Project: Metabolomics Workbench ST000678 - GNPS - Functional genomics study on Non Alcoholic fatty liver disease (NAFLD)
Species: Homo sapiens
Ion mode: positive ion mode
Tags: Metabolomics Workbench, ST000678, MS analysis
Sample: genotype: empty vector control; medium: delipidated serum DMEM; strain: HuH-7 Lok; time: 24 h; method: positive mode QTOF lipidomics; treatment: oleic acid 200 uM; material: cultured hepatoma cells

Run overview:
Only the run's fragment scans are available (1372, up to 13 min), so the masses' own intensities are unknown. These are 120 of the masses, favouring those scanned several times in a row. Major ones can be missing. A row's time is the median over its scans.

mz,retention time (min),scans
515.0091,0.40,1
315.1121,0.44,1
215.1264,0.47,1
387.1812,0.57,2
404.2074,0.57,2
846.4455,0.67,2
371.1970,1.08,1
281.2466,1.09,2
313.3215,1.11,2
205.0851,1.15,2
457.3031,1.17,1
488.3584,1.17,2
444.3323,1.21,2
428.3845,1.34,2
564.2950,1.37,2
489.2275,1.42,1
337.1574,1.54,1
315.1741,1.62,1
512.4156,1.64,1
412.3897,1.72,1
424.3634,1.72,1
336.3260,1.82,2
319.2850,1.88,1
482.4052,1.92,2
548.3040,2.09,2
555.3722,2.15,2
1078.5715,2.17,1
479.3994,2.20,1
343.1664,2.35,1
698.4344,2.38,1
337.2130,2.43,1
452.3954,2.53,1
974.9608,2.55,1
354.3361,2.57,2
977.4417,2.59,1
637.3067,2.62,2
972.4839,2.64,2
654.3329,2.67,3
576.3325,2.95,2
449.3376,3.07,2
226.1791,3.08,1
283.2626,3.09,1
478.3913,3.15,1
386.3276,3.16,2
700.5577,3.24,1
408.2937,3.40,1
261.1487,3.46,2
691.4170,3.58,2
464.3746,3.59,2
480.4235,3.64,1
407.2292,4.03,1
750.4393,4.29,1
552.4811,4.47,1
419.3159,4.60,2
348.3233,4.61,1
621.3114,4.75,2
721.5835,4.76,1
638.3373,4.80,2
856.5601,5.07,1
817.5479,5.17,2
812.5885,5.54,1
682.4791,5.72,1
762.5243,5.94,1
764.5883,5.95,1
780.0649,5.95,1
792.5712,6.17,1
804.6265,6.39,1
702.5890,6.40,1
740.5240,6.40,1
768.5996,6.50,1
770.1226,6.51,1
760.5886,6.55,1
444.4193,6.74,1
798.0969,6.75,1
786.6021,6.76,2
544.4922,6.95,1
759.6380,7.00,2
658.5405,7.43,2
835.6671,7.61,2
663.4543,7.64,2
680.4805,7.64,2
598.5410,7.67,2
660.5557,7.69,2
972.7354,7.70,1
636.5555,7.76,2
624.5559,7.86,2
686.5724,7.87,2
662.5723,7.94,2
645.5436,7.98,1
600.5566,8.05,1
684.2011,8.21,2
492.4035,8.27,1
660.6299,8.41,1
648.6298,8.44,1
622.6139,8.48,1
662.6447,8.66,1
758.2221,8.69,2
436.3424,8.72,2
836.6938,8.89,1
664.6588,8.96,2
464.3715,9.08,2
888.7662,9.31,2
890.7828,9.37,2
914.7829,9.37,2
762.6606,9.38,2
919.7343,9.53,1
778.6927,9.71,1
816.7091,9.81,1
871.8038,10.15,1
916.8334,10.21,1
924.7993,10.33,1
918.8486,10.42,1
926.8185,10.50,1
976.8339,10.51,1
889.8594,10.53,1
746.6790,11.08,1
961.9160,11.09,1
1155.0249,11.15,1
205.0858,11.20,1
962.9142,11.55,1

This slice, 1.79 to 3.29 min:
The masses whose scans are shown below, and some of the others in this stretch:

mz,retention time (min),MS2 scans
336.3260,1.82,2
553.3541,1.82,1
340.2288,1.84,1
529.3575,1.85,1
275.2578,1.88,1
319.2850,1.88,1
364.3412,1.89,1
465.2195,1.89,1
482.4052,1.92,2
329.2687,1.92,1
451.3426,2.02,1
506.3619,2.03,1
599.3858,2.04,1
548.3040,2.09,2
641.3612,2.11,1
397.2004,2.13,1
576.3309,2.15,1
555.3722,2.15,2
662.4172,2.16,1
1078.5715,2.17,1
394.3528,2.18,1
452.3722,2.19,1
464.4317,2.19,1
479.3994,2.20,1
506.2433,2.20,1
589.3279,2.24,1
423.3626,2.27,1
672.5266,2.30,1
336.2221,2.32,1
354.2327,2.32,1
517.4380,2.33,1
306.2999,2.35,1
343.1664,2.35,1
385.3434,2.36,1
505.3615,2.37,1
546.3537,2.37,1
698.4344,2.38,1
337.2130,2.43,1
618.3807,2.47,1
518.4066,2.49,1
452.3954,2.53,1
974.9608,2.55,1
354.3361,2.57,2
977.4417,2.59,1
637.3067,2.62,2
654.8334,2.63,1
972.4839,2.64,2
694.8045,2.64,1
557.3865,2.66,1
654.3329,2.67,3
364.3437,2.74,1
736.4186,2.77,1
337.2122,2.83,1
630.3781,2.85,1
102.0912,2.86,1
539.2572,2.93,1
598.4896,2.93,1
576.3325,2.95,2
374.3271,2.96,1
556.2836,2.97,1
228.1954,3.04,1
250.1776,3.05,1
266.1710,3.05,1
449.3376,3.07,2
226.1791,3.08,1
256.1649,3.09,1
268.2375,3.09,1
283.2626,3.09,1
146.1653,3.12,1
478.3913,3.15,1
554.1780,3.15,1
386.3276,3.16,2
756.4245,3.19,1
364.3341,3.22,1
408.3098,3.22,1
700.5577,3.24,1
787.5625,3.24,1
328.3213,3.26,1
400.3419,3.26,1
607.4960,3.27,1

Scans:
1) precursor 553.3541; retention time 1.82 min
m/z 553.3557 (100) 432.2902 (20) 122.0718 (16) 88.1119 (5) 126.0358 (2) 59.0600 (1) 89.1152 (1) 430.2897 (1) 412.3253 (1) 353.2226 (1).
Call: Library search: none. No confident formula. Fragments with one fitting formula: 88.1119 C5H14N+, 59.0600 C2H7N2+.

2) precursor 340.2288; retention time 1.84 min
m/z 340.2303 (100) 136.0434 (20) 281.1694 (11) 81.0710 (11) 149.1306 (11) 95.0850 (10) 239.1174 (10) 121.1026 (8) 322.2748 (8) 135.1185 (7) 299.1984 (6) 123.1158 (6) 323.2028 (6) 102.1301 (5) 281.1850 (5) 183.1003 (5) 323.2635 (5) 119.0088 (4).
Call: Best ion formula, uncertain: C19H34NO2S+. A better scan would help confirm this.

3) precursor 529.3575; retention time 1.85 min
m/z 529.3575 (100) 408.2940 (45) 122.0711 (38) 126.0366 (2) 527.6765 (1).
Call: Ion C30H49N4O2S+, likely [M]+ of C30H49N4O2S; structure open. Confidence 0.88.
Possible structures for C30H49N4O2S [M]+ (probability): CCCCCCCCC=CCCCCCCCC(=O)OCCc1sc[n+](Cc2cnc(C)nc2N)c1C (in silico), p=0.14 | not listed, p=0.86
Peak formulas, by exact mass: 122.0711: C6H8N3+ | 126.0366: C6H8NS+ | 408.2940: C24H42NO2S+ | 529.3575: C30H49N4O2S+ precursor

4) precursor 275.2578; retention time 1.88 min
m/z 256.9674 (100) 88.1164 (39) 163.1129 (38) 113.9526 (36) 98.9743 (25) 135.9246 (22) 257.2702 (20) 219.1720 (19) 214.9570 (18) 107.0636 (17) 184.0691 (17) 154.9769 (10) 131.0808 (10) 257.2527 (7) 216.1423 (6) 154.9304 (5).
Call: Best ion formula, uncertain: C16H35O3+. A better scan would help confirm this.

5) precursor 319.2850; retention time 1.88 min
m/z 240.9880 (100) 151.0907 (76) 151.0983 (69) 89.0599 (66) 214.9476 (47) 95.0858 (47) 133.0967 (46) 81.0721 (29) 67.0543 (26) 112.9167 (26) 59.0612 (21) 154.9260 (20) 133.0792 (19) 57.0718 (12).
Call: The ion is C18H39O4+. A better scan would help confirm this.

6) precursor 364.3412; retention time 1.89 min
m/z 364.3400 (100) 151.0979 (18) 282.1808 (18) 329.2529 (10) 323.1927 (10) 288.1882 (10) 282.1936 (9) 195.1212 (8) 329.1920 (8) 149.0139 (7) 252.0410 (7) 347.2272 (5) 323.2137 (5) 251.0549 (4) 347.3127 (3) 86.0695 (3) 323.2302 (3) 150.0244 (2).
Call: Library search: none. No confident formula. Precursor loses NH3 to 347.3127.

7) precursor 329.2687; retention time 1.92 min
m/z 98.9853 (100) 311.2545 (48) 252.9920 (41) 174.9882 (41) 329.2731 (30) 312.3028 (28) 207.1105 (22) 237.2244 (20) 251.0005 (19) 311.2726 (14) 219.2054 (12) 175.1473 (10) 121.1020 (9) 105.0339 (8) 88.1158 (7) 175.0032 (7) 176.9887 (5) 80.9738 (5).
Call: The ion is C19H37O4+. A better scan would help confirm this.

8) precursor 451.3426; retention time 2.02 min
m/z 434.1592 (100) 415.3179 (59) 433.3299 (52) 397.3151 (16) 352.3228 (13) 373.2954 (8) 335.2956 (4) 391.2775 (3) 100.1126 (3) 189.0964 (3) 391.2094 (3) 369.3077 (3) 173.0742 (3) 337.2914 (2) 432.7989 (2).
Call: Best ion formula, uncertain: C27H47O5+.

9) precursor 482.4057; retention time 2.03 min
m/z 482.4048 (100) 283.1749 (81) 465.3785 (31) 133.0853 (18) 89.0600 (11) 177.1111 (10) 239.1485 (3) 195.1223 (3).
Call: Ion C25H56NO7+, likely [M+NH4]+ of C25H52O7; structure open. Confidence 0.94. Class: Organooxygen compounds.
Possible structures for C25H52O7 [M+NH4]+ (probability): CCCCCCCCCCCCCOCCOCCOCCOCCOCCOCCO, p=0.22 | CCCCCCCCCCCC(C)OCCOCCOCCOCCOCCOCCO (in silico), p=0.10 | not listed, p=0.68
Peak formulas, by exact mass: 283.1749: C12H27O7+ | 465.3785: C25H53O7+ | 482.4048: C25H56NO7+ precursor

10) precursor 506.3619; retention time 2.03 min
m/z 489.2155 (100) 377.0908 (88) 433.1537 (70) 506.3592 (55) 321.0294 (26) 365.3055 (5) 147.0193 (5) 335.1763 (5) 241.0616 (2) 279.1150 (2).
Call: Best ion formula, uncertain: C26H53NO6P+. Some main peaks are unassigned, so the spectrum may be mixed.

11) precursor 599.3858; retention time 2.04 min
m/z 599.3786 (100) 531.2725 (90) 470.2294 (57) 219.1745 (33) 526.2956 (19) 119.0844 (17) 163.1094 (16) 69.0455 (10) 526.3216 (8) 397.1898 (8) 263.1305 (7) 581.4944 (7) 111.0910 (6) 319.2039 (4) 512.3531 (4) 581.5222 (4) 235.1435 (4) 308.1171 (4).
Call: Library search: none. No confident formula. Fragments with one fitting formula: 111.0910 C6H11N2+, 69.0455 C3H5N2+.

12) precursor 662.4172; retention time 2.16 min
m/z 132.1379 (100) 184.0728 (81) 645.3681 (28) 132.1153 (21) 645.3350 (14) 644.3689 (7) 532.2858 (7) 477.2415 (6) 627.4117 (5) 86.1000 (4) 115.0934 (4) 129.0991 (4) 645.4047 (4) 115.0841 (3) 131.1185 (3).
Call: Level 4: C37H61NO7P+.
Peak formulas, by exact mass: 132.1379: C7H18NO+ | 184.0728: C5H15NO4P+ | 477.2415: C26H38O6P+

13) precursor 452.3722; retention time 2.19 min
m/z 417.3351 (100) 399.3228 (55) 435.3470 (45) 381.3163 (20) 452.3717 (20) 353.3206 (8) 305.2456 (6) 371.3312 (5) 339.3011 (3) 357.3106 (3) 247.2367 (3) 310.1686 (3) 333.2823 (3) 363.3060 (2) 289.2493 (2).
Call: Ion C27H50NO4+, likely [M+NH4]+ of C27H46O4; structure open. Confidence 0.82.
Possible structures for C27H46O4 [M+NH4]+ (probability): CC(C)CCCC(C)C1CCC2C(CC(=O)O)C(C3(C)CCC(O)CC3=O)CCC12C, p=0.20 | CC(C)CCCC(C)C1CCC2C3OC(=O)CC4C(O)C(O)CCC4(C)C3CCC12C, p=0.15 | CC(C)CCCC(C)C1CCC2C3CC(=O)OC(C)(CCCCC(=O)O)C3CCC12C, p=0.08 | CC(C)CCCC(C)C1CCC2C3CC(=O)C4(O)CC(O)C(O)CC4(C)C3CCC12C, p=0.04 | not listed, p=0.53
Peak formulas, by exact mass: 305.2456: C20H33O2+ | 353.3206: C26H41+ | 371.3312: C26H43O+ | 381.3163: C27H41O+ | 399.3228: C27H43O2+ | 417.3351: C27H45O3+ | 435.3470: C27H47O4+ | 452.3717: C27H50NO4+ precursor

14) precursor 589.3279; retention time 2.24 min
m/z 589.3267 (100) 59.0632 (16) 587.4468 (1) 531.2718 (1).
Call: Best ion formula, uncertain: C35H45N2O6+. This ion alone may not settle the call.

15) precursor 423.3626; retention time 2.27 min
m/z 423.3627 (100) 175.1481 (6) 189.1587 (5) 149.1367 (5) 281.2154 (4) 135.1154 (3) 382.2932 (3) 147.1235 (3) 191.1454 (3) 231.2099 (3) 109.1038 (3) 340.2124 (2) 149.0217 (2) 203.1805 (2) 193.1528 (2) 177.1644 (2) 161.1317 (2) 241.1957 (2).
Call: The ion is C30H47O+.

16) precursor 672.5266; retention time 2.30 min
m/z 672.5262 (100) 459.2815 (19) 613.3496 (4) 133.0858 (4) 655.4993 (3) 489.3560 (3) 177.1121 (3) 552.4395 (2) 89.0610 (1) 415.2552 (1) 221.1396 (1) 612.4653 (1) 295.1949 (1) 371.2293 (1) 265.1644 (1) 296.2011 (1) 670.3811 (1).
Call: Ion C34H74NO11+, likely [M+NH4]+ of C34H70O11; structure open. Confidence 0.86. Class: Organooxygen compounds.
Possible structures for C34H70O11 [M+NH4]+ (probability): CCCCCCCCCCCCCCOCCOCCOCCOCCOCCOCCOCCOCCOCCOCCO, p=0.35 | CCCCCCCCCCCCC(C)OCCOCCOCCOCCOCCOCCOCCOCCOCCOCCO (in silico), p=0.05 | not listed, p=0.60
Peak formulas, by exact mass: 133.0858: C6H13O3+ | 177.1121: C8H17O4+ | 221.1396: C10H21O5+ | 415.2552: C18H39O10+ | 459.2815: C20H43O11+ | 612.4653: C31H66NO10+ | 655.4993: C34H71O11+ | 672.5262: C34H74NO11+ precursor

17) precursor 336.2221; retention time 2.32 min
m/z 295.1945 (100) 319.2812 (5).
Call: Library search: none. Formula candidates: C16H34NO4S+, score 0.14.

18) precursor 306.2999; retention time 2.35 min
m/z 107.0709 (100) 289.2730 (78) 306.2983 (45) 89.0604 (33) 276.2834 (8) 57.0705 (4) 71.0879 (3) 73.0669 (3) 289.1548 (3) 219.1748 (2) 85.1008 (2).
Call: Ion C17H40NO3+, likely [M+NH4]+ of C17H36O3; structure open. Confidence 0.95.
Possible structures for C17H36O3 [M+NH4]+ (probability): 2-(2-tridecoxyethoxy)ethanol, CCCCCCCCCCCCCOCCOCCO, p=0.44 | 2-[2-(11-methyldodecoxy)ethoxy]ethanol, CC(C)CCCCCCCCCCOCCOCCO, p=0.03 | not listed, p=0.53
Peak formulas, by exact mass: 107.0709: C4H11O3+ | 289.2730: C17H37O3+ | 306.2983: C17H40NO3+ precursor

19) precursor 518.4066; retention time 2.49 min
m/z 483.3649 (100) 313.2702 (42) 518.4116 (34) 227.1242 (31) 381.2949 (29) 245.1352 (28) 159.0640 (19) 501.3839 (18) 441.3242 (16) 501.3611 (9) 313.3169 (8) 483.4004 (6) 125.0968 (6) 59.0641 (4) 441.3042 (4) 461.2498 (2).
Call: Best ion formula, uncertain: C26H57NNaO7+. This ion alone may not settle the call. Confidence 0.60.
Peak formulas, by exact mass: 125.0968: C8H13O+ | 245.1352: C10H22NaO5+

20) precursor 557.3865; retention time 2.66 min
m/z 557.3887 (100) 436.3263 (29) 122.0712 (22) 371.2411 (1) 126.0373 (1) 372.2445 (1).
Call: Ion C32H53N4O2S+, likely [M]+ of C32H53N4O2S; structure open. Confidence 0.95. Class: Diazines.
Possible structures for C32H53N4O2S [M]+ (probability): CCCCCCCCC=CCCCCCCCCCC(=O)OCCc1sc[n+](Cc2cnc(C)nc2N)c1C (in silico), p=0.12 | CCCCCCCCC=CCCCCCCCCCC(=O)Nc1nc(C)ncc1C[n+]1csc(CCO)c1C (in silico), p=0.08 | not listed, p=0.80
Peak formulas, by exact mass: 122.0712: C6H8N3+ | 436.3263: C26H46NO2S+ | 557.3887: C32H53N4O2S+ precursor

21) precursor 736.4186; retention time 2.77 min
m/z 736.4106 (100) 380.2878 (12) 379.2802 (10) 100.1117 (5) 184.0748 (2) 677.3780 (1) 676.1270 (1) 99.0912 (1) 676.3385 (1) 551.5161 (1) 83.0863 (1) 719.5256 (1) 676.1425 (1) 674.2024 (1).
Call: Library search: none. No confident formula. Fragments with one fitting formula: 100.1117 C6H14N+, 99.0912 C5H11N2+, 83.0863 C6H11+.

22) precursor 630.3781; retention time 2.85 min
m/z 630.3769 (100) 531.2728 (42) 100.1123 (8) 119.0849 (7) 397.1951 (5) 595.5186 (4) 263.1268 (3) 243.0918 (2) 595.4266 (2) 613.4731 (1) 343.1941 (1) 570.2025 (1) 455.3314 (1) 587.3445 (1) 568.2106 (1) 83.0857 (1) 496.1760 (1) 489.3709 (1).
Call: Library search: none. No confident formula. Fragments with one fitting formula: 119.0849 C9H11+, 100.1123 C6H14N+.

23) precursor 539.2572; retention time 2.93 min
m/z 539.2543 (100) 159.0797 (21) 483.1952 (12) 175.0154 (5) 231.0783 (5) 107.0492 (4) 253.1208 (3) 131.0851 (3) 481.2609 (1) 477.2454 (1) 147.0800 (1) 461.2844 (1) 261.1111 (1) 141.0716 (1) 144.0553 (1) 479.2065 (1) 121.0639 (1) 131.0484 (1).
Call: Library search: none. No confident formula. Precursor loses C4H8 to 483.1952. Fragments with one fitting formula: 131.0851 C10H11+.

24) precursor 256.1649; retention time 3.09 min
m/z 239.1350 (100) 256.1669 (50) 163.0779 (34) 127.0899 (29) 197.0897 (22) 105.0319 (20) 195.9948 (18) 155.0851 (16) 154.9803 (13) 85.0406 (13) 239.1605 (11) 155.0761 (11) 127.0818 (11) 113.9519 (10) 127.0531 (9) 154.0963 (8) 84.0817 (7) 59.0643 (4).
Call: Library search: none. No confident formula. Fragments with one fitting formula: 85.0406 C3H5N2O+, 84.0817 C5H10N+.

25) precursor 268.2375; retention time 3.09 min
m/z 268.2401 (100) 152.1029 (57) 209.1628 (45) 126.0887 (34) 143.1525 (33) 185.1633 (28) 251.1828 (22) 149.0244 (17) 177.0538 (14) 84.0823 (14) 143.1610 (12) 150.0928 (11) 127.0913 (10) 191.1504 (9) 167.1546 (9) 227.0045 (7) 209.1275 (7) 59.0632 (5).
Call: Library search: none. No confident formula. Precursor loses C3H9N to 209.1628. Fragments with one fitting formula: 167.1546 C10H19N2+.

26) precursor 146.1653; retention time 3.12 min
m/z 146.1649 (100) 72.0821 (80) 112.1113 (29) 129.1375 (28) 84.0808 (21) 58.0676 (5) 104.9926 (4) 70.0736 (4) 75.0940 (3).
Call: Best ion formula, uncertain: C7H20N3+. This spectrum alone may not be enough to confirm it.

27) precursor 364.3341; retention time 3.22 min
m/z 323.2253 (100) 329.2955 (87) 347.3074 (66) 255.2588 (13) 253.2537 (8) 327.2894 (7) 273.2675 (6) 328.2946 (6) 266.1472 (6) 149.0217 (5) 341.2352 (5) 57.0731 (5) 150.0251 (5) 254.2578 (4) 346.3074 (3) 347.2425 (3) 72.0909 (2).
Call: Best ion formula, uncertain: C20H47NO2P+. This ion alone may not settle the call. Confidence 0.58.
Peak formulas, by exact mass: 347.3074: C20H44O2P+

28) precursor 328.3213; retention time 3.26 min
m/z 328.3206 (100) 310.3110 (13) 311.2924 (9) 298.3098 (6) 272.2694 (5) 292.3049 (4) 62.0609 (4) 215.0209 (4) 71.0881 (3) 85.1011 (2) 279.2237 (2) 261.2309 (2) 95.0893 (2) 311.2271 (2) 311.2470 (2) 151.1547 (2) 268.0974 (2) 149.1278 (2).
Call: [M+H]+ of C20H41NO2; a weak lead is NAE 18:0, CCCCCCCCCCCCCCCCCC(=O)NCCO or something close to it. Confidence 0.56. Class: Organonitrogen compounds.
Peak formulas, by exact mass: 62.0609: C2H8NO+ | 85.1011: C6H13+ | 298.3098: C19H40NO+ | 310.3110: C20H40NO+ | 311.2924: C20H39O2+ | 328.3206: C20H42NO2+ precursor

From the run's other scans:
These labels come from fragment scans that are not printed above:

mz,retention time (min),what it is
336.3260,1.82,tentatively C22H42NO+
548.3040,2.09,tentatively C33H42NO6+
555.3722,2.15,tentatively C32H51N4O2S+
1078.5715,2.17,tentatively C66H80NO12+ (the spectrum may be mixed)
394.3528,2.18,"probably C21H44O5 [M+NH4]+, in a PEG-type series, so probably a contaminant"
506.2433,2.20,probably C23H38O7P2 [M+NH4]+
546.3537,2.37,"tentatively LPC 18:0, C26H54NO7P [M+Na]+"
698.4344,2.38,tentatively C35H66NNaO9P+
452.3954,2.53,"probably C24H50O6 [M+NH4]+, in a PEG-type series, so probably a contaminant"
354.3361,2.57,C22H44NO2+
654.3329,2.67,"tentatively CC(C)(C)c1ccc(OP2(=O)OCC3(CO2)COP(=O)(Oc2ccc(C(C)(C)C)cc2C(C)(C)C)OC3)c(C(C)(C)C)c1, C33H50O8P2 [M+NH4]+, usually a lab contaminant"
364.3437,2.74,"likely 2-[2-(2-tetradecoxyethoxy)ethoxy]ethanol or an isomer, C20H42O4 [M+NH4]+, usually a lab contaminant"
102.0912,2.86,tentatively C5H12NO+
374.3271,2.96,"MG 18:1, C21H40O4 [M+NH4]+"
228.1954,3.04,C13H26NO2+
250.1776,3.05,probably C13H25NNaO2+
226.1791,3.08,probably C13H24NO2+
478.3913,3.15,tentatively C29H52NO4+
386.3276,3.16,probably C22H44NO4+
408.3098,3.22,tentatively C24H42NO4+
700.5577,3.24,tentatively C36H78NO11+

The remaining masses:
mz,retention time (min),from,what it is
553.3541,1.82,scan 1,unknown
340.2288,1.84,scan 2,tentatively C19H34NO2S+
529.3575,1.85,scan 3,probably C30H49N4O2S [M]+
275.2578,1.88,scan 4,tentatively C16H35O3+
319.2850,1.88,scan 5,probably C18H39O4+
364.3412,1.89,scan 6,unknown
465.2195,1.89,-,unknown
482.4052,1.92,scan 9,"probably C25H52O7 [M+NH4]+, in a PEG-type series, so probably a contaminant"
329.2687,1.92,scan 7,probably C19H37O4+
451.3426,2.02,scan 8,tentatively C27H47O5+
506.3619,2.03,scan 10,tentatively C26H53NO6P+ (the spectrum may be mixed)
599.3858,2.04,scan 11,unknown
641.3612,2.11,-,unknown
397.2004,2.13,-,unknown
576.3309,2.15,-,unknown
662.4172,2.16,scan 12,C37H61NO7P+
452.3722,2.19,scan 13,probably C27H46O4 [M+NH4]+
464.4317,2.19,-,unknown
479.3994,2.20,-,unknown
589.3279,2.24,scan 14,tentatively C35H45N2O6+
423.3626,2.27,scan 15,probably C30H47O+
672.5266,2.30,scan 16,probably C34H70O11 [M+NH4]+
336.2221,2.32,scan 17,unknown
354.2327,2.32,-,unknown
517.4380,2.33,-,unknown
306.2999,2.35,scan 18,"probably C17H36O3 [M+NH4]+, in a PEG-type series, so probably a contaminant"
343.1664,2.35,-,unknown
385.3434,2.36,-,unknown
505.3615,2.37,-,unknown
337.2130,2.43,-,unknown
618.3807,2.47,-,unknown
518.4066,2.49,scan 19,tentatively C26H57NNaO7+
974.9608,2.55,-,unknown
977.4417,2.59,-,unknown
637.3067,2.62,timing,"probably [M+H]+ of the molecule that gives 654.3329 (C33H50O8P2), usually a lab contaminant"
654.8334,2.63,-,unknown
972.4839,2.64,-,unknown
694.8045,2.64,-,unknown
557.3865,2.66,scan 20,probably C32H53N4O2S [M]+
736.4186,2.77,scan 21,unknown
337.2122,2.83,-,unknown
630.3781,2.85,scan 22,unknown
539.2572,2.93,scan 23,unknown
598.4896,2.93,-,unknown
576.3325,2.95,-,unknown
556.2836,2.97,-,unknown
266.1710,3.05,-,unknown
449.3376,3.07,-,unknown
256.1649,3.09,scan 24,unknown
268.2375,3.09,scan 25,unknown
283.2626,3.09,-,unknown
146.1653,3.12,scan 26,tentatively C7H20N3+
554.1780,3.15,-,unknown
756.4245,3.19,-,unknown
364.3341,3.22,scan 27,tentatively C20H47NO2P+
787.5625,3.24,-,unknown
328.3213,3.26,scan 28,"tentatively NAE 18:0 or an isomer, C20H41NO2 [M+H]+"
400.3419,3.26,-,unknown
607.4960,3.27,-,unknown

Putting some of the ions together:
- At 2.67 min, 2 masses probably come from one molecule, tentatively CC(C)(C)c1ccc(OP2(=O)OCC3(CO2)COP(=O)(Oc2ccc(C(C)(C)C)cc2C(C)(C)C)OC3)c(C(C)(C)C)c1 (C33H50O8P2), usually a lab contaminant: 654.3329 [M+NH4]+ and 637.3067 [M+H]+.